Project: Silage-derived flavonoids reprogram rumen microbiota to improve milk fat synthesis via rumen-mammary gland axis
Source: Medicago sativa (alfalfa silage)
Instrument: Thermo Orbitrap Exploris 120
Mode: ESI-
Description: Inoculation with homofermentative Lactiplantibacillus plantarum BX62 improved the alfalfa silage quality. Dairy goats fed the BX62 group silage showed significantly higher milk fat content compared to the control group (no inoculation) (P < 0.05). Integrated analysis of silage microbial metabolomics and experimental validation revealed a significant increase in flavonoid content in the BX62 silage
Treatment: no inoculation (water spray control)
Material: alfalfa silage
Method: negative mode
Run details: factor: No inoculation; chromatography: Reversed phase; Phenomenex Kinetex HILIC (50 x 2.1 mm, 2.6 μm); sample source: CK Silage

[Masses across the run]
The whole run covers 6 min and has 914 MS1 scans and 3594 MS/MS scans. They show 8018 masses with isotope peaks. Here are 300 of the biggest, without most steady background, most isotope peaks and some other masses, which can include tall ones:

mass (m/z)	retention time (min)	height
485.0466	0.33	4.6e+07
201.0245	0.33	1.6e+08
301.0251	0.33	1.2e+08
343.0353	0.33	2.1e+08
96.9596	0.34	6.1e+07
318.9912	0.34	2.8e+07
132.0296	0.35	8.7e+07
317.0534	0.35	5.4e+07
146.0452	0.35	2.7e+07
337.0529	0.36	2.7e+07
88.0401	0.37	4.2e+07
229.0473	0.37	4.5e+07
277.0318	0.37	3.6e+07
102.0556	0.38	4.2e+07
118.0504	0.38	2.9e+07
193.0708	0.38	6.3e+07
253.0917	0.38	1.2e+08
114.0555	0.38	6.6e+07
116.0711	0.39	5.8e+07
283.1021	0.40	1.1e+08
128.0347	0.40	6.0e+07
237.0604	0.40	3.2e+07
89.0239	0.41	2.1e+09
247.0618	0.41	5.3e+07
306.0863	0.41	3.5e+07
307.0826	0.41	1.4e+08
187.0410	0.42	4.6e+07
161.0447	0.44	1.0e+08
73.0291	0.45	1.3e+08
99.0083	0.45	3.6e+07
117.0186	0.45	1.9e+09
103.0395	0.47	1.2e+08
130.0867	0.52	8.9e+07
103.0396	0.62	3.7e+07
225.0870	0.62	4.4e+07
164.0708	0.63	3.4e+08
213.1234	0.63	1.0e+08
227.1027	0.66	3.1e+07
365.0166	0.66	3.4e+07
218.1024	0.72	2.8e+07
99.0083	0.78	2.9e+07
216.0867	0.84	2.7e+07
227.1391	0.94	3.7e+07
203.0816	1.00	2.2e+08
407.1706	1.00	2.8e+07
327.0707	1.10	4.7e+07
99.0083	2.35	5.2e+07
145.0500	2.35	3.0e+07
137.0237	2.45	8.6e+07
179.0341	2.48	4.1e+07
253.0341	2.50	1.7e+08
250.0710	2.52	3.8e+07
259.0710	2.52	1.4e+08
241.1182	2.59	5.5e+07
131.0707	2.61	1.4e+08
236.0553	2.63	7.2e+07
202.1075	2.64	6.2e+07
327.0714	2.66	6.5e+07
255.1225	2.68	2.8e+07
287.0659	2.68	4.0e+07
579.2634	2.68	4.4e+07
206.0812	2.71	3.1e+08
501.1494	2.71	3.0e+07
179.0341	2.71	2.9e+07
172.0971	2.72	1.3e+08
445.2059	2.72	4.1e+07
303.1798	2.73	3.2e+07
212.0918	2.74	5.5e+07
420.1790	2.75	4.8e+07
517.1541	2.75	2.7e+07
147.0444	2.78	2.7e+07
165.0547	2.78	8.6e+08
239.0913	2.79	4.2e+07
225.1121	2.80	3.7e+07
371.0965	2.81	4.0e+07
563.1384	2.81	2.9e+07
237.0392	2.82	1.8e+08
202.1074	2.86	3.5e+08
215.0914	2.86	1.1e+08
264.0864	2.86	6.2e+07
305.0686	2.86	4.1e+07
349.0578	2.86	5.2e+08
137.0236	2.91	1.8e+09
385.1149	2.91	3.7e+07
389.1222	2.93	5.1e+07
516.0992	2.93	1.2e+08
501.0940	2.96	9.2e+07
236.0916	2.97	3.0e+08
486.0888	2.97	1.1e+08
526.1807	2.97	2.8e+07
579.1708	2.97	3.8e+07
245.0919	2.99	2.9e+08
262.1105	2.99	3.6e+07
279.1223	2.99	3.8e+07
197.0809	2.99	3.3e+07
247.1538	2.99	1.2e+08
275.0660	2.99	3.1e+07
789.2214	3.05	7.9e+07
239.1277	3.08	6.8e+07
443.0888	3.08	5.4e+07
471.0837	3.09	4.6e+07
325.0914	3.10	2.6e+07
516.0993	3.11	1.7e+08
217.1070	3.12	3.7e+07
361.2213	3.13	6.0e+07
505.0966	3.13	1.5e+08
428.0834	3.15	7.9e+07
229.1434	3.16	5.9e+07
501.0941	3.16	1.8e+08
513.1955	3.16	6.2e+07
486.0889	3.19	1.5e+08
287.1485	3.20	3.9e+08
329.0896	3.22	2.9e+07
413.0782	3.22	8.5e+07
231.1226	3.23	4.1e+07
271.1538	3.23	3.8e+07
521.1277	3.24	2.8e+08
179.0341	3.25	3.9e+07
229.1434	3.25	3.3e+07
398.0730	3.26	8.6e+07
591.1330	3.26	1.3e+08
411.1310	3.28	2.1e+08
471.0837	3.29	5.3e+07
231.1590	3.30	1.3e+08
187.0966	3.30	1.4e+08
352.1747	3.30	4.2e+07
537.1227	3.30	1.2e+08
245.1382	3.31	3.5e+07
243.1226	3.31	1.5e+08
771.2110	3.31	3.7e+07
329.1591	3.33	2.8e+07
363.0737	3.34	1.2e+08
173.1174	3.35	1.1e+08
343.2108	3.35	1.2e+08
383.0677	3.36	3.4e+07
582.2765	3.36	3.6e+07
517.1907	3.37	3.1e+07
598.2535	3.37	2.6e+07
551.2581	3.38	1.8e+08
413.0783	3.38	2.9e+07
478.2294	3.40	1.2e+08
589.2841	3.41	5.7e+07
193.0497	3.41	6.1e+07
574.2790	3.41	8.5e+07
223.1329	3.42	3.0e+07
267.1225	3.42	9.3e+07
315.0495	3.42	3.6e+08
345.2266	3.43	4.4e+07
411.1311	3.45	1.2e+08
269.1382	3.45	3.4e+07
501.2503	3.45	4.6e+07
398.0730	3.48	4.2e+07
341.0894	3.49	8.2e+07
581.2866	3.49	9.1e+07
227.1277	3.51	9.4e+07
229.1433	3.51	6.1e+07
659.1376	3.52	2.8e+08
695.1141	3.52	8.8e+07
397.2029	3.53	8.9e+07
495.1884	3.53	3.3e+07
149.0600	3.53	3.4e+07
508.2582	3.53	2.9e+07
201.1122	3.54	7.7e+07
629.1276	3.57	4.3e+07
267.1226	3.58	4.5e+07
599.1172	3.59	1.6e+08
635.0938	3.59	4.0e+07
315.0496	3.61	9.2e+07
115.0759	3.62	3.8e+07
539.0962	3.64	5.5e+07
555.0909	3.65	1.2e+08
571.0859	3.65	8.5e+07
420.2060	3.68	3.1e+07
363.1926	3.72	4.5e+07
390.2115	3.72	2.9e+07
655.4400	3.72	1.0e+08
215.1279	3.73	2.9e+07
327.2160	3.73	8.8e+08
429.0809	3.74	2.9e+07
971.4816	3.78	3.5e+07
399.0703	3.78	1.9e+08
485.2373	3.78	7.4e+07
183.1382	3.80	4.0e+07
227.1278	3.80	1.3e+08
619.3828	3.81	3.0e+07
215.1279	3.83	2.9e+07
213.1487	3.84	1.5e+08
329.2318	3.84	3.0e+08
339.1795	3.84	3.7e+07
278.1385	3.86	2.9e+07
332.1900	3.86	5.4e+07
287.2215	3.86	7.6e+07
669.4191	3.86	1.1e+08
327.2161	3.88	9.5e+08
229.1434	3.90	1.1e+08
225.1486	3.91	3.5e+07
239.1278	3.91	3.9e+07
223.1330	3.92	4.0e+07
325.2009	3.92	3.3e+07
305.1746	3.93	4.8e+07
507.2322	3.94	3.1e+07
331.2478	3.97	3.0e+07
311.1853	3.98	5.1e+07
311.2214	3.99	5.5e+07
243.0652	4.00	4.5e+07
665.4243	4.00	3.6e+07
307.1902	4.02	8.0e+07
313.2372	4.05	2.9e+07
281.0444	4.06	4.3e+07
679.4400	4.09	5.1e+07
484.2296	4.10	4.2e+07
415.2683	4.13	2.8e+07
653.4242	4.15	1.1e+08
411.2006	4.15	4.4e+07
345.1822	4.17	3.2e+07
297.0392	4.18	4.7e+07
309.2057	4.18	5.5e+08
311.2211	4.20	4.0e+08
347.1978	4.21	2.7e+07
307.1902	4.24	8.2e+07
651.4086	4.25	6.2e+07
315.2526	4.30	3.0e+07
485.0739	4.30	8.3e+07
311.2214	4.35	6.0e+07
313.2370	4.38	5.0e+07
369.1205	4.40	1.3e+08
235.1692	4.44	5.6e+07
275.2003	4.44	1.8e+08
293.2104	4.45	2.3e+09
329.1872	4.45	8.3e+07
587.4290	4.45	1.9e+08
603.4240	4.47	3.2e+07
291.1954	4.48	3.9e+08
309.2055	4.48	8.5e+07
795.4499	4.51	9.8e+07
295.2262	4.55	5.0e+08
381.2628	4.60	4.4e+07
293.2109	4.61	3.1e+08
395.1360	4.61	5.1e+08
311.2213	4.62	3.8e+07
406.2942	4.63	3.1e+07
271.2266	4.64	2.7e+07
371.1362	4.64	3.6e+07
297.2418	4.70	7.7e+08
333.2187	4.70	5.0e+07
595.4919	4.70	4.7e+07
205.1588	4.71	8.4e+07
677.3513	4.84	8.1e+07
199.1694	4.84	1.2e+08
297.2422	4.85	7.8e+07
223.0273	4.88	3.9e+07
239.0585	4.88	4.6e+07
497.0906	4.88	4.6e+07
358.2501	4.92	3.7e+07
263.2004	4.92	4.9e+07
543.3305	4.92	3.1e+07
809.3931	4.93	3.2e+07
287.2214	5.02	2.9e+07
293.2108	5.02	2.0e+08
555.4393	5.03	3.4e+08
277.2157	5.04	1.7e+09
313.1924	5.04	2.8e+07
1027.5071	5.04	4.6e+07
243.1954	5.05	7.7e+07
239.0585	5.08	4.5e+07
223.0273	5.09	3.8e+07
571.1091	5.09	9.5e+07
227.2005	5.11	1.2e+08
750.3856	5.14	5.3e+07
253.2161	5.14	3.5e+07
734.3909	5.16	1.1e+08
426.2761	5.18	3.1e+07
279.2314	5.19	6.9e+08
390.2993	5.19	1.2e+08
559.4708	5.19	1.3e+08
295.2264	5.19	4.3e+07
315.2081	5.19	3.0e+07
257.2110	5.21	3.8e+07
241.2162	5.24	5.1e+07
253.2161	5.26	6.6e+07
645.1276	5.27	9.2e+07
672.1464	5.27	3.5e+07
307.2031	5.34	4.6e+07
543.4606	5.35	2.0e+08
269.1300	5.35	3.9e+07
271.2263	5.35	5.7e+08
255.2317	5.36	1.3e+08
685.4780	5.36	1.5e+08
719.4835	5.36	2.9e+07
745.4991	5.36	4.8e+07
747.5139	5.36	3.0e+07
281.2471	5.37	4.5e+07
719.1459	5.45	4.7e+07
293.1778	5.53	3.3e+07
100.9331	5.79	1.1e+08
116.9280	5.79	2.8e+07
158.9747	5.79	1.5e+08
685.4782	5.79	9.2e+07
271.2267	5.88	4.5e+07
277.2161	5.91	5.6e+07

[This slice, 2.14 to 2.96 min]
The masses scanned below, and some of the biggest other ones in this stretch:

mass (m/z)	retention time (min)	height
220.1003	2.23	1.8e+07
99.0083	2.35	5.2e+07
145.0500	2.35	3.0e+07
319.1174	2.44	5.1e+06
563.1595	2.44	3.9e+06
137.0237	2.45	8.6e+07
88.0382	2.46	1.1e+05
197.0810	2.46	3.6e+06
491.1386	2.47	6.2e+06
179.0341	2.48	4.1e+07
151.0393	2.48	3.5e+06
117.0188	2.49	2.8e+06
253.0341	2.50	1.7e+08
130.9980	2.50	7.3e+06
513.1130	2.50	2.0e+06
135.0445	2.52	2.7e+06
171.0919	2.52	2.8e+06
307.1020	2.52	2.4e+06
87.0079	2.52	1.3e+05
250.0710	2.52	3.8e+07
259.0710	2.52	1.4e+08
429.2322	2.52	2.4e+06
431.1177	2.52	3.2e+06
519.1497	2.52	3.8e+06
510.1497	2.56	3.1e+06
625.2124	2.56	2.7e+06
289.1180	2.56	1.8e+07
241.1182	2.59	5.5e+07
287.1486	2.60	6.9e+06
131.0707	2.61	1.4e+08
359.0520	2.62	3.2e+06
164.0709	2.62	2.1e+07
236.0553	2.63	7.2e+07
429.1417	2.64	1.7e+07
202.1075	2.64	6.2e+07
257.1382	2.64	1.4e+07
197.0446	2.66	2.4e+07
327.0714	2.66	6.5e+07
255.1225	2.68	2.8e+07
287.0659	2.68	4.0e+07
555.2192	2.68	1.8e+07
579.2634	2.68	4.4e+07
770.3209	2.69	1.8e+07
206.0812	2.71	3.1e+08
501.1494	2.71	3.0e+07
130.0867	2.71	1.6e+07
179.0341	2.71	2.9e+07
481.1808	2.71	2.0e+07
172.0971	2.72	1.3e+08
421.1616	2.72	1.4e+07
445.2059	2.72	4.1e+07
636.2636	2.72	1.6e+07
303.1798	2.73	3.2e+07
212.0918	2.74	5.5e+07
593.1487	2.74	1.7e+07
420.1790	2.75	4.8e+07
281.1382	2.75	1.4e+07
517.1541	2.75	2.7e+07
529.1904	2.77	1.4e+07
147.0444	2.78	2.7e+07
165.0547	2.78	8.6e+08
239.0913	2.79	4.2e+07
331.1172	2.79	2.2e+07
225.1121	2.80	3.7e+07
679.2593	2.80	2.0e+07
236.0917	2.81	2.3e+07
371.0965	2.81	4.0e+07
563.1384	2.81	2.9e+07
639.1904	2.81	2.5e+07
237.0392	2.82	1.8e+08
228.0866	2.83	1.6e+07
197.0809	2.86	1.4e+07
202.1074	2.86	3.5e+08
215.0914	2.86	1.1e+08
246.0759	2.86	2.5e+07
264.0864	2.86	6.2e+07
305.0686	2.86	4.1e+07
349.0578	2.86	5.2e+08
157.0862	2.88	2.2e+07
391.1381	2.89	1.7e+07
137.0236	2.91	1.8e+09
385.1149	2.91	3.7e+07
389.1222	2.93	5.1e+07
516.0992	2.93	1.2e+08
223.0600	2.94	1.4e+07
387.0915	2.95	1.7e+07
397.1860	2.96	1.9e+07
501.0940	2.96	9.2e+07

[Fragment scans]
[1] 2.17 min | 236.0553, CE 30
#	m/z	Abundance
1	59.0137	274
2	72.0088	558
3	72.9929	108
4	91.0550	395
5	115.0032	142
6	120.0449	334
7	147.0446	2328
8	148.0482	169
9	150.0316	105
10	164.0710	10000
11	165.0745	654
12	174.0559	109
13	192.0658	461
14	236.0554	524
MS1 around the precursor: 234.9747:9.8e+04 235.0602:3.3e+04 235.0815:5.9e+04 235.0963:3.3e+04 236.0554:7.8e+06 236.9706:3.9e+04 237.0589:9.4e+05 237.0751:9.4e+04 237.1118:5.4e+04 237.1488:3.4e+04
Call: Tentatively N-(carboxycarbonyl)-phenylalanine, O=C(O)C(=O)NC(Cc1ccccc1)C(=O)O (C11H11NO5, [M-H]-). Estimated probability 0.70.
Ranked candidates for C11H11NO5 [M-H]-:
- N-(carboxycarbonyl)-phenylalanine, O=C(O)C(=O)NC(Cc1ccccc1)C(=O)O, p=0.70
- not listed, p=0.30
Fragment ions:
- 72.0088 C2H2NO2-
- 147.0446 C9H7O2-
- 164.0710 C9H10NO2-
- 192.0658 C10H10NO3-
- 236.0554 C11H10NO5- precursor

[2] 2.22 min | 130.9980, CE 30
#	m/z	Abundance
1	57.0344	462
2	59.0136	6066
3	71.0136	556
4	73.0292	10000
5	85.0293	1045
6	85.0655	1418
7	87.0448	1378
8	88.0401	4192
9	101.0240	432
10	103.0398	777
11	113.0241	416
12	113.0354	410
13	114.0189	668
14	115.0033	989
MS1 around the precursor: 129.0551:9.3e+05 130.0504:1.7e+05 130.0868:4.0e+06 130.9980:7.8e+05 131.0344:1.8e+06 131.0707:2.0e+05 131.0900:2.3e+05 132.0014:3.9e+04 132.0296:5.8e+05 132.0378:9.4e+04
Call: Ion C4H3O5-, likely [M-H]- of C4H4O5; structure open. The spectrum may be mixed.

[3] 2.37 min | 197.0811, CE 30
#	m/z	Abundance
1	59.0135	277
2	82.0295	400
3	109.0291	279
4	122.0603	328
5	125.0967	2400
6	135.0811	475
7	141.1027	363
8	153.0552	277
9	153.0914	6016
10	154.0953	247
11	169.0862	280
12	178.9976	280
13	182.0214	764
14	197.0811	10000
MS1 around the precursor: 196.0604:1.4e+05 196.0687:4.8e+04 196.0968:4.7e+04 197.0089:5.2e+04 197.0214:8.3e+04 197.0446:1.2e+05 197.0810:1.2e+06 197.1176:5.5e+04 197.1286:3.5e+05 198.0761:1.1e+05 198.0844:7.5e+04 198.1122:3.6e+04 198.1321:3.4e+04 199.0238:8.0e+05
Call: Ion C10H13O4-, likely [M-H]- of C10H14O4; structure open. Estimated probability 0.95.
Fragment ions:
- 59.0135 C2H3O2-
- 109.0291 C6H5O2-
- 125.0967 C8H13O-
- 135.0811 C9H11O-
- 153.0552 C8H9O3-
- 153.0914 C9H13O2-
- 169.0862 C9H13O3-
- 197.0811 C10H13O4- precursor

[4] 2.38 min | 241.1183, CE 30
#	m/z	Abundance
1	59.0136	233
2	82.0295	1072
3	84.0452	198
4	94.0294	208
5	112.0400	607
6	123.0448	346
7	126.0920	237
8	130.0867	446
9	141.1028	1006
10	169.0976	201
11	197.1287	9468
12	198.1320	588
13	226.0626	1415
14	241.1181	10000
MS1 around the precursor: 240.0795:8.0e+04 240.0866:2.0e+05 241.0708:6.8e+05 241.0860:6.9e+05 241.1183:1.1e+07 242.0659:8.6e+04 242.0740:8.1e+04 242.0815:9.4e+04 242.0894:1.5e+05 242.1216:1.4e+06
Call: Ion C11H17N2O4-, likely [M-H]- of C11H18N2O4; structure open. Estimated probability 0.98.
Ranked candidates for C11H18N2O4 [M-H]-:
- Pyroglutamylleucine, CC(C)CC(NC(=O)C1CCC(=O)N1)C(=O)O, p=0.41
- PyroglutamylIsoleucine, CCC(C)C(NC(=O)C1CCC(=O)N1)C(=O)O, p=0.28
- 2-[(5-oxopyrrolidine-2-carbonyl)amino]hexanoic acid, CCCCC(NC(=O)C1CCC(=O)N1)C(=O)O, p=0.05
- not listed, p=0.26
Fragment ions:
- 82.0295 C4H4NO-
- 112.0400 C5H6NO2-
- 130.0867 C6H12NO2-
- 141.1028 C7H13N2O-
- 197.1287 C10H17N2O2-
- 241.1181 C11H17N2O4- precursor

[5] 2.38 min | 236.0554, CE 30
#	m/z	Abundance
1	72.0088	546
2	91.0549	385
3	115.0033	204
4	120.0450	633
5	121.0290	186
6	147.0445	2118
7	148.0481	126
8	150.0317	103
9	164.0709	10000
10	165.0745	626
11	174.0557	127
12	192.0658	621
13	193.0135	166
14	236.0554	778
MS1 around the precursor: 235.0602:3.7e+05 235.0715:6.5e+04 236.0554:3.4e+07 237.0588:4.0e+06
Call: The ion is C11H10NO5-. Estimated probability 1.00. Likely class: Carboxylic acids and derivatives.
Fragment ions:
- 72.0088 C2H2NO2-
- 120.0450 C7H6NO-
- 147.0445 C9H7O2-
- 164.0709 C9H10NO2-
- 192.0658 C10H10NO3-
- 236.0554 C11H10NO5- precursor

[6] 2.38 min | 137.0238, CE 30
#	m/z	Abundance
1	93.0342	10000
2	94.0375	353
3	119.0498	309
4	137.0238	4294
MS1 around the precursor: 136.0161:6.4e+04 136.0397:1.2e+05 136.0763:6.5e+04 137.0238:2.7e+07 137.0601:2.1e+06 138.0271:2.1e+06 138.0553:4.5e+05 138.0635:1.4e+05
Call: The ion is C7H5O3-. Possibly formed in the source. Estimated probability 1.00.
Fragment ions:
- 93.0342 C6H5O-
- 137.0238 C7H5O3- precursor

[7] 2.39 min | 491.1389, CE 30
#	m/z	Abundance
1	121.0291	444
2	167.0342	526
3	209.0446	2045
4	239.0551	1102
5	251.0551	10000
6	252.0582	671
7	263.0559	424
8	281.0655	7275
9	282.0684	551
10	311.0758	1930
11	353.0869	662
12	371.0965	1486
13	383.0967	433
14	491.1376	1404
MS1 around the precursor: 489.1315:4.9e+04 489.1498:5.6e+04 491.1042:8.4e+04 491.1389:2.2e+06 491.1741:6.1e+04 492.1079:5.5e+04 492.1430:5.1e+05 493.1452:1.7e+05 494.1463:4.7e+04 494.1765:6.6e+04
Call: Ion C20H27O14-, likely [M-H]- of C20H28O14; structure open. Estimated probability 0.98.
Ranked candidates for C20H28O14 [M-H]-:
- CC(=O)c1c(O)c(C2OC(CO)C(O)C(O)C2O)c(O)c(C2OC(CO)C(O)C(O)C2O)c1O, p=0.49
- not listed, p=0.51
Fragment ions:
- 121.0291 C7H5O2-
- 167.0342 C8H7O4-
- 209.0446 C10H9O5-
- 239.0551 C11H11O6-
- 251.0551 C12H11O6-
- 263.0559 C13H11O6-
- 281.0655 C13H13O7-
- 311.0758 C14H15O8-
- 353.0869 C16H17O9-
- 371.0965 C16H19O10-
- 383.0967 C17H19O10-
- 491.1376 C20H27O14- precursor

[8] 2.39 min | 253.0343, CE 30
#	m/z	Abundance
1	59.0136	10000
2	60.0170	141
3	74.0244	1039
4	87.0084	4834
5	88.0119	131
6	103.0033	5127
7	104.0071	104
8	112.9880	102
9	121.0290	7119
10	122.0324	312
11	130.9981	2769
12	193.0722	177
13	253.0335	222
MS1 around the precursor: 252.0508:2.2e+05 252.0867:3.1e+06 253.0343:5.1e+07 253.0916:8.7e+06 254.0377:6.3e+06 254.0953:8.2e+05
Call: The ion is C11H9O7-. Estimated probability 1.00.
Fragment ions:
- 59.0136 C2H3O2-
- 87.0084 C3H3O3-
- 103.0033 C3H3O4-
- 121.0290 C7H5O2-
- 130.9981 C4H3O5-
- 253.0335 C11H9O7- precursor

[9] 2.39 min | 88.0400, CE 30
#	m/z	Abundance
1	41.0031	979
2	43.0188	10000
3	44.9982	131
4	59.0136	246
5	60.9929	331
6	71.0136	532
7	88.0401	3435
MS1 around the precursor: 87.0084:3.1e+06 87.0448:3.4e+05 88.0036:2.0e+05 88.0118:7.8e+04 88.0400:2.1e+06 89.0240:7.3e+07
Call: The ion is C3H6NO2-. Possibly formed in the source. Estimated probability 1.00.
Fragment ions:
- 41.0031 C2HO-
- 43.0188 C2H3O-
- 71.0136 C3H3O2-
- 88.0401 C3H6NO2- precursor

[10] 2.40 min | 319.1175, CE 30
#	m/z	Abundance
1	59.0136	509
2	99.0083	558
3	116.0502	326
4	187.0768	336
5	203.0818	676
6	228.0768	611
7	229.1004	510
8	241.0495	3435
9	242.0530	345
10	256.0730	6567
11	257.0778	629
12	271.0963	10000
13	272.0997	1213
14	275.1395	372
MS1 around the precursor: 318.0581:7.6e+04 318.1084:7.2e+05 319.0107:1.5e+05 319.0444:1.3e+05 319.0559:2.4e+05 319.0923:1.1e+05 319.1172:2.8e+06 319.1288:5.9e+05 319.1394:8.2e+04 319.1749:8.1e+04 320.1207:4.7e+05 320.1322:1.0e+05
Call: Ion C17H19O6-, likely [M-H]- of C17H20O6; structure open. Estimated probability 0.91. Likely class: Stilbenes.
Ranked candidates for C17H20O6 [M-H]-:
- 1,2-bis(3-methoxy-4-oxidanyl-phenyl)propane-1,3-diol, COc1cc(C(O)C(CO)c2ccc(O)c(OC)c2)ccc1O, p=0.46
- 2,2-bis(4-hydroxy-3-methoxyphenyl)propane-1,3-diol, COc1cc(C(CO)(CO)c2ccc(O)c(OC)c2)ccc1O, p=0.05
- guaiacylglycerol-beta-guaiacyl ether, COc1cc(C(O)C(CO)Oc2ccccc2OC)ccc1O, p=0.04
- COc1cc(C(CO)C(O)c2ccc(O)c(CO)c2)ccc1O, p=0.04
- not listed, p=0.41
Fragment ions:
- 59.0136 C2H3O2-
- 99.0083 C4H3O3-
- 241.0495 C14H9O4-
- 256.0730 C15H12O4-•
- 271.0963 C16H15O4-

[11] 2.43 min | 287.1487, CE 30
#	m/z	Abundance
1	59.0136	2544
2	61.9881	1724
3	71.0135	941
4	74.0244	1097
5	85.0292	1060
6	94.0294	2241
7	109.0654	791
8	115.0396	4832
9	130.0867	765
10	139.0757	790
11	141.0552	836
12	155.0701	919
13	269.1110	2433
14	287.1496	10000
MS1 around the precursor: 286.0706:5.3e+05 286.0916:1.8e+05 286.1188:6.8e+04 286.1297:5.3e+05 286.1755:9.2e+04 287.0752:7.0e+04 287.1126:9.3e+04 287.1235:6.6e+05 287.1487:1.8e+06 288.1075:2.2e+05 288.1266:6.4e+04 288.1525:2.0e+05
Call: The ion is C14H23O6-. Estimated probability 1.00.
Fragment ions:
- 59.0136 C2H3O2-
- 71.0135 C3H3O2-
- 85.0292 C4H5O2-
- 109.0654 C7H9O-
- 115.0396 C5H7O3-
- 139.0757 C8H11O2-
- 141.0552 C7H9O3-
- 155.0701 C8H11O3-
- 287.1496 C14H23O6- precursor

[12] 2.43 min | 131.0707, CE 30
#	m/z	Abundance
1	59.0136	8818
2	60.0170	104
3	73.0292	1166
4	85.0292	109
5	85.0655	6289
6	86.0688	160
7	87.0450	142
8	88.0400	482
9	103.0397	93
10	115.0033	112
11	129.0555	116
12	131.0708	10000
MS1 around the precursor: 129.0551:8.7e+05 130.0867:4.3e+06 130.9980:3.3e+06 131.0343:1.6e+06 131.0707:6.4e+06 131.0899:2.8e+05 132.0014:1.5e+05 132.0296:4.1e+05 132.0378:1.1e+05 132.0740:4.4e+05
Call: The ion is C6H11O3-. Estimated probability 1.00.
Fragment ions:
- 59.0136 C2H3O2-
- 73.0292 C3H5O2-
- 85.0655 C5H9O-
- 131.0708 C6H11O3- precursor

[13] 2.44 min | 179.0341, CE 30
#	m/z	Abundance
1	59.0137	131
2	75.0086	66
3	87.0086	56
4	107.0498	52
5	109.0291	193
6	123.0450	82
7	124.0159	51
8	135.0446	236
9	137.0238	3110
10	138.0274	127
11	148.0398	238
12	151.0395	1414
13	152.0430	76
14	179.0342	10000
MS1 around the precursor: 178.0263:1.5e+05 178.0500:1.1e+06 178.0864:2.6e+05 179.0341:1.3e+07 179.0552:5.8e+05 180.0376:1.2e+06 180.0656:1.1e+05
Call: The ion is C9H7O4-. Possibly formed in the source. Estimated probability 1.00.
Fragment ions:
- 59.0137 C2H3O2-
- 109.0291 C6H5O2-
- 135.0446 C8H7O2-
- 137.0238 C7H5O3-
- 151.0395 C8H7O3-
- 179.0342 C9H7O4- precursor

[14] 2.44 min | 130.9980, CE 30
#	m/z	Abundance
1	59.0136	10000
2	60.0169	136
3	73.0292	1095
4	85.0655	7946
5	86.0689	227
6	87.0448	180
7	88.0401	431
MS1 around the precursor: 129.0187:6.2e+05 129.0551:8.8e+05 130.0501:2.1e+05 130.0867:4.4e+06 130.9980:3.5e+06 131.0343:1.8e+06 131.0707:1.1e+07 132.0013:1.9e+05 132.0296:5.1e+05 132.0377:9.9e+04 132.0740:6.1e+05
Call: Elutes with scan 8, which has this ion among its fragments, so it may be a piece formed before the scan. Without that clue: Ion C4H3O5-, likely [M-H]- of C4H4O5; structure open. Estimated probability 0.97.
Ranked candidates for C4H4O5 [M-H]-:
- Oxaloacetic acid, O=C(O)CC(=O)C(=O)O, p=0.18
- not listed, p=0.82
Fragment ions:
- 59.0136 C2H3O2-

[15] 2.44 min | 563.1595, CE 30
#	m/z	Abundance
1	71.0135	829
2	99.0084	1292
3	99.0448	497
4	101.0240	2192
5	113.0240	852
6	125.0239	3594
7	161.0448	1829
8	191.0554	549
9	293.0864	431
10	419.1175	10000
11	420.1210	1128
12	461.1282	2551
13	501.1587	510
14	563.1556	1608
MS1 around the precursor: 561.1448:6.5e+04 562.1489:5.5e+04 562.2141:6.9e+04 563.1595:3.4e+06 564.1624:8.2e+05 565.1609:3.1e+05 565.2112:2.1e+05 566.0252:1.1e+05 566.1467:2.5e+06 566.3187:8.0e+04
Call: The ion is C23H31O16-. Estimated probability 0.98.
Fragment ions:
- 71.0135 C3H3O2-
- 99.0084 C4H3O3-
- 99.0448 C5H7O2-
- 101.0240 C4H5O3-
- 113.0240 C5H5O3-
- 125.0239 C6H5O3-
- 161.0448 C6H9O5-
- 191.0554 C7H11O6-
- 293.0864 C11H17O9-
- 419.1175 C17H23O12-
- 461.1282 C19H25O13-
- 501.1587 C22H29O13-
- 563.1556 C23H31O16- precursor

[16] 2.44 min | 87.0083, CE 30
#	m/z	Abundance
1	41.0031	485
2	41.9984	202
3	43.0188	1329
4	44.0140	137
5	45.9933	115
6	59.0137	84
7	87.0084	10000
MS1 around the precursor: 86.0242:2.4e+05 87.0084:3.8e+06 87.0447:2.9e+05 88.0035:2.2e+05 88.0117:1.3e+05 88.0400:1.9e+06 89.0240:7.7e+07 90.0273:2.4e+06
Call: Appears at about the same time as scan 8, whose fragments include this mass, so it may be a piece formed before the scan. Going by this scan only: The ion is C3H3O3-. Estimated probability 1.00.
Fragment ions:
- 41.0031 C2HO-
- 43.0188 C2H3O-
- 59.0137 C2H3O2-
- 87.0084 C3H3O3- precursor

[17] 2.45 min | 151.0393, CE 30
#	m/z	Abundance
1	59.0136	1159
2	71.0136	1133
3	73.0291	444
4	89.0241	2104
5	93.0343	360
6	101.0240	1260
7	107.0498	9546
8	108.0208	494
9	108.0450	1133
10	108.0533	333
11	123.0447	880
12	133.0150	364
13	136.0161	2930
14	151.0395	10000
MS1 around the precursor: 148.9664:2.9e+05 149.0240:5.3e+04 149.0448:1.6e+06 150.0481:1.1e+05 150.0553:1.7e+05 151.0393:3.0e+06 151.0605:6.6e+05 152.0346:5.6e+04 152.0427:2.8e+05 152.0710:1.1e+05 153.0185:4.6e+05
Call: The ion is C8H7O3-. Possibly formed in the source. Estimated probability 1.00.
Fragment ions:
- 59.0136 C2H3O2-
- 71.0136 C3H3O2-
- 101.0240 C4H5O3-
- 107.0498 C7H7O-
- 123.0447 C7H7O2-
- 136.0161 C7H4O3-•
- 151.0395 C8H7O3- precursor

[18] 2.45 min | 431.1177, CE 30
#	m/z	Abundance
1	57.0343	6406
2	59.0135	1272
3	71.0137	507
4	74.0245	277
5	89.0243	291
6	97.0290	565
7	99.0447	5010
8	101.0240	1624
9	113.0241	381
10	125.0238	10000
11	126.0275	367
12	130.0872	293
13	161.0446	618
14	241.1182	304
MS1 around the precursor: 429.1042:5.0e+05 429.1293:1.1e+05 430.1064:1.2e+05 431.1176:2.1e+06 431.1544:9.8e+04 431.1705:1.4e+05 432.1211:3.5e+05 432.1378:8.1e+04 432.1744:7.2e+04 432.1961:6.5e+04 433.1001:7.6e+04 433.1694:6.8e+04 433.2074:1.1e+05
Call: Putatively Licoagroside B (C18H24O12, [M-H]-): Cc1occc(=O)c1OC1OC(COC(=O)CC(C)(O)CC(=O)O)C(O)C(O)C1O Regioisomers cannot be ruled out by MS2.
Fragment ions:
- 57.0343 C3H5O-
- 59.0135 C2H3O2-
- 71.0137 C3H3O2-
- 97.0290 C5H5O2-
- 99.0447 C5H7O2-
- 101.0240 C4H5O3-
- 113.0241 C5H5O3-
- 125.0238 C6H5O3-
- 161.0446 C6H9O5-

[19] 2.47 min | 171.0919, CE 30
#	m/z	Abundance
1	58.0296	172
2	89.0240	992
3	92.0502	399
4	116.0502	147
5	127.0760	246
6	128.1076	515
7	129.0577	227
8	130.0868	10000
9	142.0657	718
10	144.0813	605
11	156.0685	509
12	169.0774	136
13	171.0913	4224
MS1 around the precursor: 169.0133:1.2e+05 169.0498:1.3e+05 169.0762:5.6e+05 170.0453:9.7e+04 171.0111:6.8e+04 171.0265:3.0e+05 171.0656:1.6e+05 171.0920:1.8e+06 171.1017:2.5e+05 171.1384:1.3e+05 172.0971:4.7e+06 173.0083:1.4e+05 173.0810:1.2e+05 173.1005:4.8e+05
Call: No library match. No confident formula. Low-mass fragments fit 144.0813 C10H10N-, 142.0657 C10H8N-.

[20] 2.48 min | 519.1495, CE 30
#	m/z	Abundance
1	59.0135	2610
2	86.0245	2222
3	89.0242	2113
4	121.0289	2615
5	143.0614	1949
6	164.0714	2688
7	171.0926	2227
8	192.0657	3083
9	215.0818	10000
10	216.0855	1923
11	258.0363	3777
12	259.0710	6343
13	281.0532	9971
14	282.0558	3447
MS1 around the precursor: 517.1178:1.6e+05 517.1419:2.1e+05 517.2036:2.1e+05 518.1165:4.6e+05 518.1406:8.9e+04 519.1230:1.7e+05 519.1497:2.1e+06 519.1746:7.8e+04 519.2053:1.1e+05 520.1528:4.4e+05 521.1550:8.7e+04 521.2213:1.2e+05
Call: The ion is C26H23N4O8-. Another ion of the same compound would help confirm this. Estimated probability 0.91.
Fragment ions:
- 59.0135 C2H3O2-
- 86.0245 C3H4NO2-
- 89.0242 C3H5O3-
- 121.0289 C7H5O2-
- 143.0614 C9H7N2-
- 164.0714 C9H10NO2-
- 171.0926 C11H11N2-
- 192.0657 C10H10NO3-
- 215.0818 C12H11N2O2-
- 258.0363 C8H8N3O7-
- 259.0710 C13H11N2O4-
- 281.0532 C12H11NO7-•

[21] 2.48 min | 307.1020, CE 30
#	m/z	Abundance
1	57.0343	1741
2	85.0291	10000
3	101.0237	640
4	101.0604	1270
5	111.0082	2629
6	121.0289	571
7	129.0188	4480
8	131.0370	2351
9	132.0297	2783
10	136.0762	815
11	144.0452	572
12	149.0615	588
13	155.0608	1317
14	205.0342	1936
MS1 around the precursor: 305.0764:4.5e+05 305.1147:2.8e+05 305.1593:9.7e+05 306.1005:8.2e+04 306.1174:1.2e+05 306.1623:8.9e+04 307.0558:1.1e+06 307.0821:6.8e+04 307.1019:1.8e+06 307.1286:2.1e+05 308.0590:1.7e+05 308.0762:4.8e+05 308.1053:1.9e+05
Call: Ion C12H19O9-, likely [M-H]- of C12H20O9; structure open. Estimated probability 0.95.
Fragment ions:
- 57.0343 C3H5O-
- 85.0291 C4H5O2-
- 101.0237 C4H5O3-
- 101.0604 C5H9O2-
- 111.0082 C5H3O3-
- 121.0289 C7H5O2-
- 129.0188 C5H5O4-
- 205.0342 C7H9O7-

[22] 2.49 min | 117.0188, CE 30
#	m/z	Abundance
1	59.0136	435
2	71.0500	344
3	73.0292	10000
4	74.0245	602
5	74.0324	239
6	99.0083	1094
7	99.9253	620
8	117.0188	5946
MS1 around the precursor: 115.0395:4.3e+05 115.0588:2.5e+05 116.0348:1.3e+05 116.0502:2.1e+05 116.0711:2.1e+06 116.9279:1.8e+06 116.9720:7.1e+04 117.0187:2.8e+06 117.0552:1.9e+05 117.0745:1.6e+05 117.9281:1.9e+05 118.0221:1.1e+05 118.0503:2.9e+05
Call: The ion is C4H5O4-. Estimated probability 1.00.
Fragment ions:
- 59.0136 C2H3O2-
- 73.0292 C3H5O2-
- 99.0083 C4H3O3-
- 117.0188 C4H5O4- precursor

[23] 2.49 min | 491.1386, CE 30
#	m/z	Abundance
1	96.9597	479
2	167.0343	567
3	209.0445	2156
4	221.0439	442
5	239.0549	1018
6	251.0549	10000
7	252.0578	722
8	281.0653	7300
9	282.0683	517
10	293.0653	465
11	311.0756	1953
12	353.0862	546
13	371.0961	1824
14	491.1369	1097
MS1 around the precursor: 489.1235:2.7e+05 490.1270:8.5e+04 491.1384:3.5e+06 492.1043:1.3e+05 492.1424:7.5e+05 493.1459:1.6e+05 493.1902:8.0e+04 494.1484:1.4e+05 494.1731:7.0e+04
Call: The ion is C20H27O14-. Estimated probability 1.00.
Fragment ions:
- 167.0343 C8H7O4-
- 209.0445 C10H9O5-
- 221.0439 C11H9O5-
- 239.0549 C11H11O6-
- 251.0549 C12H11O6-
- 281.0653 C13H13O7-
- 293.0653 C14H13O7-
- 311.0756 C14H15O8-
- 353.0862 C16H17O9-
- 371.0961 C16H19O10-
- 491.1369 C20H27O14- precursor

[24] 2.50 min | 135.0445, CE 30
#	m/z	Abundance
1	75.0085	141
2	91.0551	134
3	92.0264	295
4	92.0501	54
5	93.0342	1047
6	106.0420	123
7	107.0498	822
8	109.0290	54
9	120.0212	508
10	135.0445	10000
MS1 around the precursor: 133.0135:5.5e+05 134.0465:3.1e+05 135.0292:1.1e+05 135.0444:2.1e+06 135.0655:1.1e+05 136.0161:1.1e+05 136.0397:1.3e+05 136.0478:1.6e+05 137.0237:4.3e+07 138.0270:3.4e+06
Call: The ion is C8H7O2-. Possibly formed in the source. Estimated probability 1.00.
Fragment ions:
- 91.0551 C7H7-
- 92.0264 C6H4O-•
- 93.0342 C6H5O-
- 106.0420 C7H6O-•
- 107.0498 C7H7O-
- 109.0290 C6H5O2-
- 120.0212 C7H4O2-•
- 135.0445 C8H7O2- precursor

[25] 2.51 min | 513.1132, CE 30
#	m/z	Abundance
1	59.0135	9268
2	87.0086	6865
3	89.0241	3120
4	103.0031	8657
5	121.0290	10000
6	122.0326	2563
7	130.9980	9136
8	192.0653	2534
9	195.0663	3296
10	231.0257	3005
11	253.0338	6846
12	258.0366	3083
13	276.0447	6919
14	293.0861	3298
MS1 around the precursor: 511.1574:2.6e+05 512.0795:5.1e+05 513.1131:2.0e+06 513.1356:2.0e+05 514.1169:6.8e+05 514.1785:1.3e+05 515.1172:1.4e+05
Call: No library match. No confident formula. Low-mass fragments fit 103.0031 C3H3O4-, 89.0241 C3H5O3-, 87.0086 C3H3O3-, 59.0135 C2H3O2-. Commonly read as 89.0241 (lactate), though other structures fit.

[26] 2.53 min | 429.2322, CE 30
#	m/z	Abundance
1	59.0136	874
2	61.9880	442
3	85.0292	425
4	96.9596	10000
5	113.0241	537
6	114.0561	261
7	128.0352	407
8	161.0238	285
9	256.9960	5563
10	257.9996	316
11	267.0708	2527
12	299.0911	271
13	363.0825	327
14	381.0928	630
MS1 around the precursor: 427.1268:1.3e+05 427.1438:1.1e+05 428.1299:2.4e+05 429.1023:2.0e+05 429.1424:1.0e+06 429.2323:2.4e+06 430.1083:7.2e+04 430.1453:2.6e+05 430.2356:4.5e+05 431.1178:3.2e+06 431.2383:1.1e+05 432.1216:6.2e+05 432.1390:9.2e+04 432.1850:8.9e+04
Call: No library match. No confident formula. Low-mass fragments fit 113.0241 C5H5O3-, 59.0136 C2H3O2-.

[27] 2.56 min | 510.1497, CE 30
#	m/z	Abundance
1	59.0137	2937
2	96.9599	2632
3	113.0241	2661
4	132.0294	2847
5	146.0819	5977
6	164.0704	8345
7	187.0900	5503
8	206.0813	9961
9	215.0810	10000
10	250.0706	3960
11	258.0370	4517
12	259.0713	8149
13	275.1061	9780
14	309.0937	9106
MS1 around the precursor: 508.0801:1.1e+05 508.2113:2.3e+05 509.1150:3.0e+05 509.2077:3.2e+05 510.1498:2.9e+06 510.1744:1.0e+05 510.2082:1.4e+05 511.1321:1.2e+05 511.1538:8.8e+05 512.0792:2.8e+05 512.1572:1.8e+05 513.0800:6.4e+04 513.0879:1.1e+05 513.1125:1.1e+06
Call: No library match. No confident formula. Low-mass fragments fit 146.0819 C6H12NO3-, 113.0241 C5H5O3-, 59.0137 C2H3O2-. Commonly read as 113.0241 (hexuronic acid or hexose fragment), though other structures fit.

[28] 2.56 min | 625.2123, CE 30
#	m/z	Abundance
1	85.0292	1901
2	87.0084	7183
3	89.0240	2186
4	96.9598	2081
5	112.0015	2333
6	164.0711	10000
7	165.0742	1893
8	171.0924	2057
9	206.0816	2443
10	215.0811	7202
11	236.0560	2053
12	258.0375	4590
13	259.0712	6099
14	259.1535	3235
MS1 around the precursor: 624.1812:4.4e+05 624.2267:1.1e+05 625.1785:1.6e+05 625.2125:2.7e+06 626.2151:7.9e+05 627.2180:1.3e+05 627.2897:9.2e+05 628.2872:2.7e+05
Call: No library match. No confident formula. Low-mass fragments fit 171.0924 C11H11N2-, 89.0240 C3H5O3-, 87.0084 C3H3O3-, 85.0292 C4H5O2-. Commonly read as 89.0240 (lactate), though other structures fit.

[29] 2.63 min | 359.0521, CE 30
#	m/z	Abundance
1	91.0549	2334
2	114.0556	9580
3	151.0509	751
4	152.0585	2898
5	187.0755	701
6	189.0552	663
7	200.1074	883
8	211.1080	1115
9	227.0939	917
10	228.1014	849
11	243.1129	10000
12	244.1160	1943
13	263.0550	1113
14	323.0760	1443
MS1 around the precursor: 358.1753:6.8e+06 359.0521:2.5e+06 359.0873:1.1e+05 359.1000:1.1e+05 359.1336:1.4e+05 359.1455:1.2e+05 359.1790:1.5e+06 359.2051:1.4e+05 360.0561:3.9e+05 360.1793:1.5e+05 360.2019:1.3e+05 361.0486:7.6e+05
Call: The ion is C15H16ClO8-. Another ion of the same compound would help confirm this. Some main peaks are unassigned, so the spectrum may be mixed.

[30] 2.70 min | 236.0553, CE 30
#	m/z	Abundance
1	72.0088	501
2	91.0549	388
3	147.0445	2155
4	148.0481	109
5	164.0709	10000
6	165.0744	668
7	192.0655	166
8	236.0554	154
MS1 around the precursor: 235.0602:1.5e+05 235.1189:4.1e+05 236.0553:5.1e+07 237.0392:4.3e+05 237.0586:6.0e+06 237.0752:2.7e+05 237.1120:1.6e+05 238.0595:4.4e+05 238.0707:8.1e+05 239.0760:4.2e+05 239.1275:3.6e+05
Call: The ion is C11H10NO5-. Estimated probability 1.00. Likely class: Carboxylic acids and derivatives.
Fragment ions:
- 72.0088 C2H2NO2-
- 147.0445 C9H7O2-
- 164.0709 C9H10NO2-
- 236.0554 C11H10NO5- precursor

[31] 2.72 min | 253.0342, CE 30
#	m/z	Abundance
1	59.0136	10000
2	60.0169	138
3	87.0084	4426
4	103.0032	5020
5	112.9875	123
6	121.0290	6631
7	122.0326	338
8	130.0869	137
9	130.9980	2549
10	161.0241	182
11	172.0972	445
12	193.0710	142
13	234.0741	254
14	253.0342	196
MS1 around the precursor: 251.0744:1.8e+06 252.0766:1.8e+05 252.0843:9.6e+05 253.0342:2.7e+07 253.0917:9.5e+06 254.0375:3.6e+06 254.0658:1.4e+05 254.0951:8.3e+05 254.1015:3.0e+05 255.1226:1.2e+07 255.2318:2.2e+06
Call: The ion is C11H9O7-. Estimated probability 1.00.
Fragment ions:
- 59.0136 C2H3O2-
- 87.0084 C3H3O3-
- 103.0032 C3H3O4-
- 121.0290 C7H5O2-
- 130.9980 C4H3O5-
- 253.0342 C11H9O7- precursor

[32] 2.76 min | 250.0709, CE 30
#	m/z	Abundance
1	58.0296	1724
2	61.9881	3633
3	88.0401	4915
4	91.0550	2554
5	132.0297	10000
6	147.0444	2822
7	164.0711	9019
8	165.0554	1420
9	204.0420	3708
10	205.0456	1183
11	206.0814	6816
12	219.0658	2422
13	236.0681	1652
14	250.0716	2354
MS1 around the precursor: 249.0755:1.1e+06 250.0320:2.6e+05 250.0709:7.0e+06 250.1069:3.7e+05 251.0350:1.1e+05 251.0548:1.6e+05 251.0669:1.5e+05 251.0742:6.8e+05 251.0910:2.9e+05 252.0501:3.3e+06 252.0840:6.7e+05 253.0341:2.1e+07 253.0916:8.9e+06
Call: The ion is C12H12NO5-. Estimated probability 1.00. Likely class: Carboxylic acids and derivatives.
Fragment ions:
- 58.0296 C2H4NO-
- 88.0401 C3H6NO2-
- 91.0550 C7H7-
- 132.0297 C4H6NO4-
- 147.0444 C9H7O2-
- 164.0711 C9H10NO2-
- 165.0554 C9H9O3-
- 204.0420 C11H8O4-•
- 206.0814 C11H12NO3-
- 250.0716 C12H12NO5- precursor

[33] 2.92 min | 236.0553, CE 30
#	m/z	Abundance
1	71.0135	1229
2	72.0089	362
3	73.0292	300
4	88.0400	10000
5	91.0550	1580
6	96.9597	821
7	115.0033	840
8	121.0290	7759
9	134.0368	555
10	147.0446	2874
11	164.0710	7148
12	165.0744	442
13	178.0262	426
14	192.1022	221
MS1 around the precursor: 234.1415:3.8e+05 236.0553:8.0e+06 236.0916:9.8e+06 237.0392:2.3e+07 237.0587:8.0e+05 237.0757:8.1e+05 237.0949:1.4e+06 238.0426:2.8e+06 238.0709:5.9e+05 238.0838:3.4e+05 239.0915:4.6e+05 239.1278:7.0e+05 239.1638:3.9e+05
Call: Ion C11H10NO5-, likely [M-H]- of C11H11NO5; structure open. Estimated probability 0.94.
Fragment ions:
- 71.0135 C3H3O2-
- 88.0400 C3H6NO2-
- 91.0550 C7H7-
- 115.0033 C4H3O4-
- 121.0290 C7H5O2-
- 147.0446 C9H7O2-
- 164.0710 C9H10NO2-

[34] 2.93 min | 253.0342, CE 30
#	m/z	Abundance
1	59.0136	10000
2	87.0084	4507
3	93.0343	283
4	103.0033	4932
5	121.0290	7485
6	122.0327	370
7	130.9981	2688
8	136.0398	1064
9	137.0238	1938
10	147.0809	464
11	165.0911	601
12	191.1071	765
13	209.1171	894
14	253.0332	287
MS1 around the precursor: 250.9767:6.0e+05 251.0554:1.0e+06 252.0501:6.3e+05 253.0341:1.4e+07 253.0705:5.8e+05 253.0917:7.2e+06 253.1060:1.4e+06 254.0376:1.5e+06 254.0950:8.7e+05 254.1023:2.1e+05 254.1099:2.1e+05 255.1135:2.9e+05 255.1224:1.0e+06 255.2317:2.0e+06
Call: The ion is C11H9O7-. Estimated probability 1.00. Likely class: Benzene and substituted derivatives.
Fragment ions:
- 59.0136 C2H3O2-
- 87.0084 C3H3O3-
- 103.0033 C3H3O4-
- 121.0290 C7H5O2-
- 130.9981 C4H3O5-
- 137.0238 C7H5O3-
- 253.0332 C11H9O7- precursor

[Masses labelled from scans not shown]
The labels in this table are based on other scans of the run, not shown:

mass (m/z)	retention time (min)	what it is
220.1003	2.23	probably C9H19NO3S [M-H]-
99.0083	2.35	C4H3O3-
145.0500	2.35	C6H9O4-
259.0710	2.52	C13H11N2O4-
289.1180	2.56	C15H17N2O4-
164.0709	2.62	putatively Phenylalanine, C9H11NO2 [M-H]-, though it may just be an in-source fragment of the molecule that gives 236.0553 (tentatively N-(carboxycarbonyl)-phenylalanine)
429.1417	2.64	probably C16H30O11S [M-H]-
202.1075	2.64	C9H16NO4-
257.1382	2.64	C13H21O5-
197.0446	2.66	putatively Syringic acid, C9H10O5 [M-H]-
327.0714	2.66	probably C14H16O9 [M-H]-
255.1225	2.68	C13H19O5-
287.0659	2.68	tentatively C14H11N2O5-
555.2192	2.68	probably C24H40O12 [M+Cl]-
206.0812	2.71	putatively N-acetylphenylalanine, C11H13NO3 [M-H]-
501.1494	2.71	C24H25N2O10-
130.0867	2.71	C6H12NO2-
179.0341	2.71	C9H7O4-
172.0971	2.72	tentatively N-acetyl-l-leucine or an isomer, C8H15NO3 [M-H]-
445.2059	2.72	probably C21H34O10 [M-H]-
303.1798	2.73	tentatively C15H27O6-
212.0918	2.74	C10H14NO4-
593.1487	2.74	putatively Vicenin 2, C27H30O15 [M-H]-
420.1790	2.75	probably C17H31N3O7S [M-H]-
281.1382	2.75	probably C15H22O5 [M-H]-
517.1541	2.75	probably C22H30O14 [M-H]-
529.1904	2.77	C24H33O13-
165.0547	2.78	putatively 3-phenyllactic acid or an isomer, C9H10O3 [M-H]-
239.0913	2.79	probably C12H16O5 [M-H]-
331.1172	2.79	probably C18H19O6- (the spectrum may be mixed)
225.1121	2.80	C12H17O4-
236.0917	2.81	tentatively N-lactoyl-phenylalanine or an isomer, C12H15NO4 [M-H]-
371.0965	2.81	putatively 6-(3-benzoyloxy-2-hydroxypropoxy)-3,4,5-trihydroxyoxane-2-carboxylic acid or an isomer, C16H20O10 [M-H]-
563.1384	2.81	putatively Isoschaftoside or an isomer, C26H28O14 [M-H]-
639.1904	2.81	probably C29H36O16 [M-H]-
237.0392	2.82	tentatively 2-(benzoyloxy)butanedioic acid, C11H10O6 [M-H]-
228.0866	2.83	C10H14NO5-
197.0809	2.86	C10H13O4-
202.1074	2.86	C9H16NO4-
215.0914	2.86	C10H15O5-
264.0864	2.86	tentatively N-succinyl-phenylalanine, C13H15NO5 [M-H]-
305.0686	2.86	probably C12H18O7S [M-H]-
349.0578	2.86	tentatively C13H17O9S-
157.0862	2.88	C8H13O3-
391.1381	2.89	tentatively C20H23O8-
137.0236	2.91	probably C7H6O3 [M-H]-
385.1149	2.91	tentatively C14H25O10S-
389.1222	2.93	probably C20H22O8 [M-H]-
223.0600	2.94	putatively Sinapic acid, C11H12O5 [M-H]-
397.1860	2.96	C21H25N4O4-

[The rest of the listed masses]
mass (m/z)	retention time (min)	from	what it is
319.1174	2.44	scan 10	probably C17H20O6 [M-H]-
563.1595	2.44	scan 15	C23H31O16-
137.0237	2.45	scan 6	C7H5O3-
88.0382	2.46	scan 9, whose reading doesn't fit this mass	unknown
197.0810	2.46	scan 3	probably C10H14O4 [M-H]-
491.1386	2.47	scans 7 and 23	probably C20H28O14 [M-H]-
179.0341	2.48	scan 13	C9H7O4-
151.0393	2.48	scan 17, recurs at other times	C8H7O3- (perhaps background, or a peak's tail)
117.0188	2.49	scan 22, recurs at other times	C4H5O4- (perhaps background, or a peak's tail)
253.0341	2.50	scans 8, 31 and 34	C11H9O7-
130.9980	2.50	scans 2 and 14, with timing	C4H3O5-, probably an in-source fragment of the molecule that gives 253.0341 (C11H9O7-)
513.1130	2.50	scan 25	unknown
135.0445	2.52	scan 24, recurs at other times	C8H7O2- (perhaps background, or a peak's tail)
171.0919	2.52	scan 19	unknown
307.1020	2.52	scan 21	probably C12H20O9 [M-H]-
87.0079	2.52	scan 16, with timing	C3H3O3-, probably an in-source fragment of the molecule that gives 253.0341 (C11H9O7-)
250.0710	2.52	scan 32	C12H12NO5-
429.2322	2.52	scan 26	unknown
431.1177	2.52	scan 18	putatively Licoagroside B or an isomer, C18H24O12 [M-H]-
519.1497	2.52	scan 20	probably C26H23N4O8-
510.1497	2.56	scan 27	unknown
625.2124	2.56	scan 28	unknown
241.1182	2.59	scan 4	probably C11H18N2O4 [M-H]-
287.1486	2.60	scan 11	C14H23O6-
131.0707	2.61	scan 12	C6H11O3-
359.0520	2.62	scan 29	probably C15H16ClO8- (the spectrum may be mixed)
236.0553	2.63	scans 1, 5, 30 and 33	tentatively N-(carboxycarbonyl)-phenylalanine, C11H11NO5 [M-H]-
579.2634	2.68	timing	probably [M+CH3COO]- of the molecule that gives 555.2192 (C24H40O12)
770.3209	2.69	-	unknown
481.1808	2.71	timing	probably [M+Cl]- of the molecule that gives 445.2059 (C21H34O10)
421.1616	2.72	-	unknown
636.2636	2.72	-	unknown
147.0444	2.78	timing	probably [M-H-H2O]- of the molecule that gives 165.0547 (putatively 3-phenyllactic acid or an isomer)
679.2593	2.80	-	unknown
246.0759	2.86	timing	probably [M-H-H2O]- of the molecule that gives 264.0864 (tentatively N-succinyl-phenylalanine)
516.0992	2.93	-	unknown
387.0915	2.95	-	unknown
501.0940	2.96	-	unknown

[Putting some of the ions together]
- At 2.68 min, 2 masses probably come from one molecule, C24H40O12: 555.2192 [M+Cl]- and 579.2634 [M+CH3COO]-.
- At 2.72 min, 2 masses probably come from one molecule, C21H34O10: 445.2059 [M-H]- and 481.1808 [M+Cl]-.
- At 2.78 min, 2 masses probably come from one molecule, putatively 3-phenyllactic acid or an isomer (C9H10O3): 165.0547 [M-H]- and 147.0444 [M-H-H2O]-.
- At 2.86 min, 2 masses probably come from one molecule, tentatively N-succinyl-phenylalanine (C13H15NO5): 264.0864 [M-H]- and 246.0759 [M-H-H2O]-.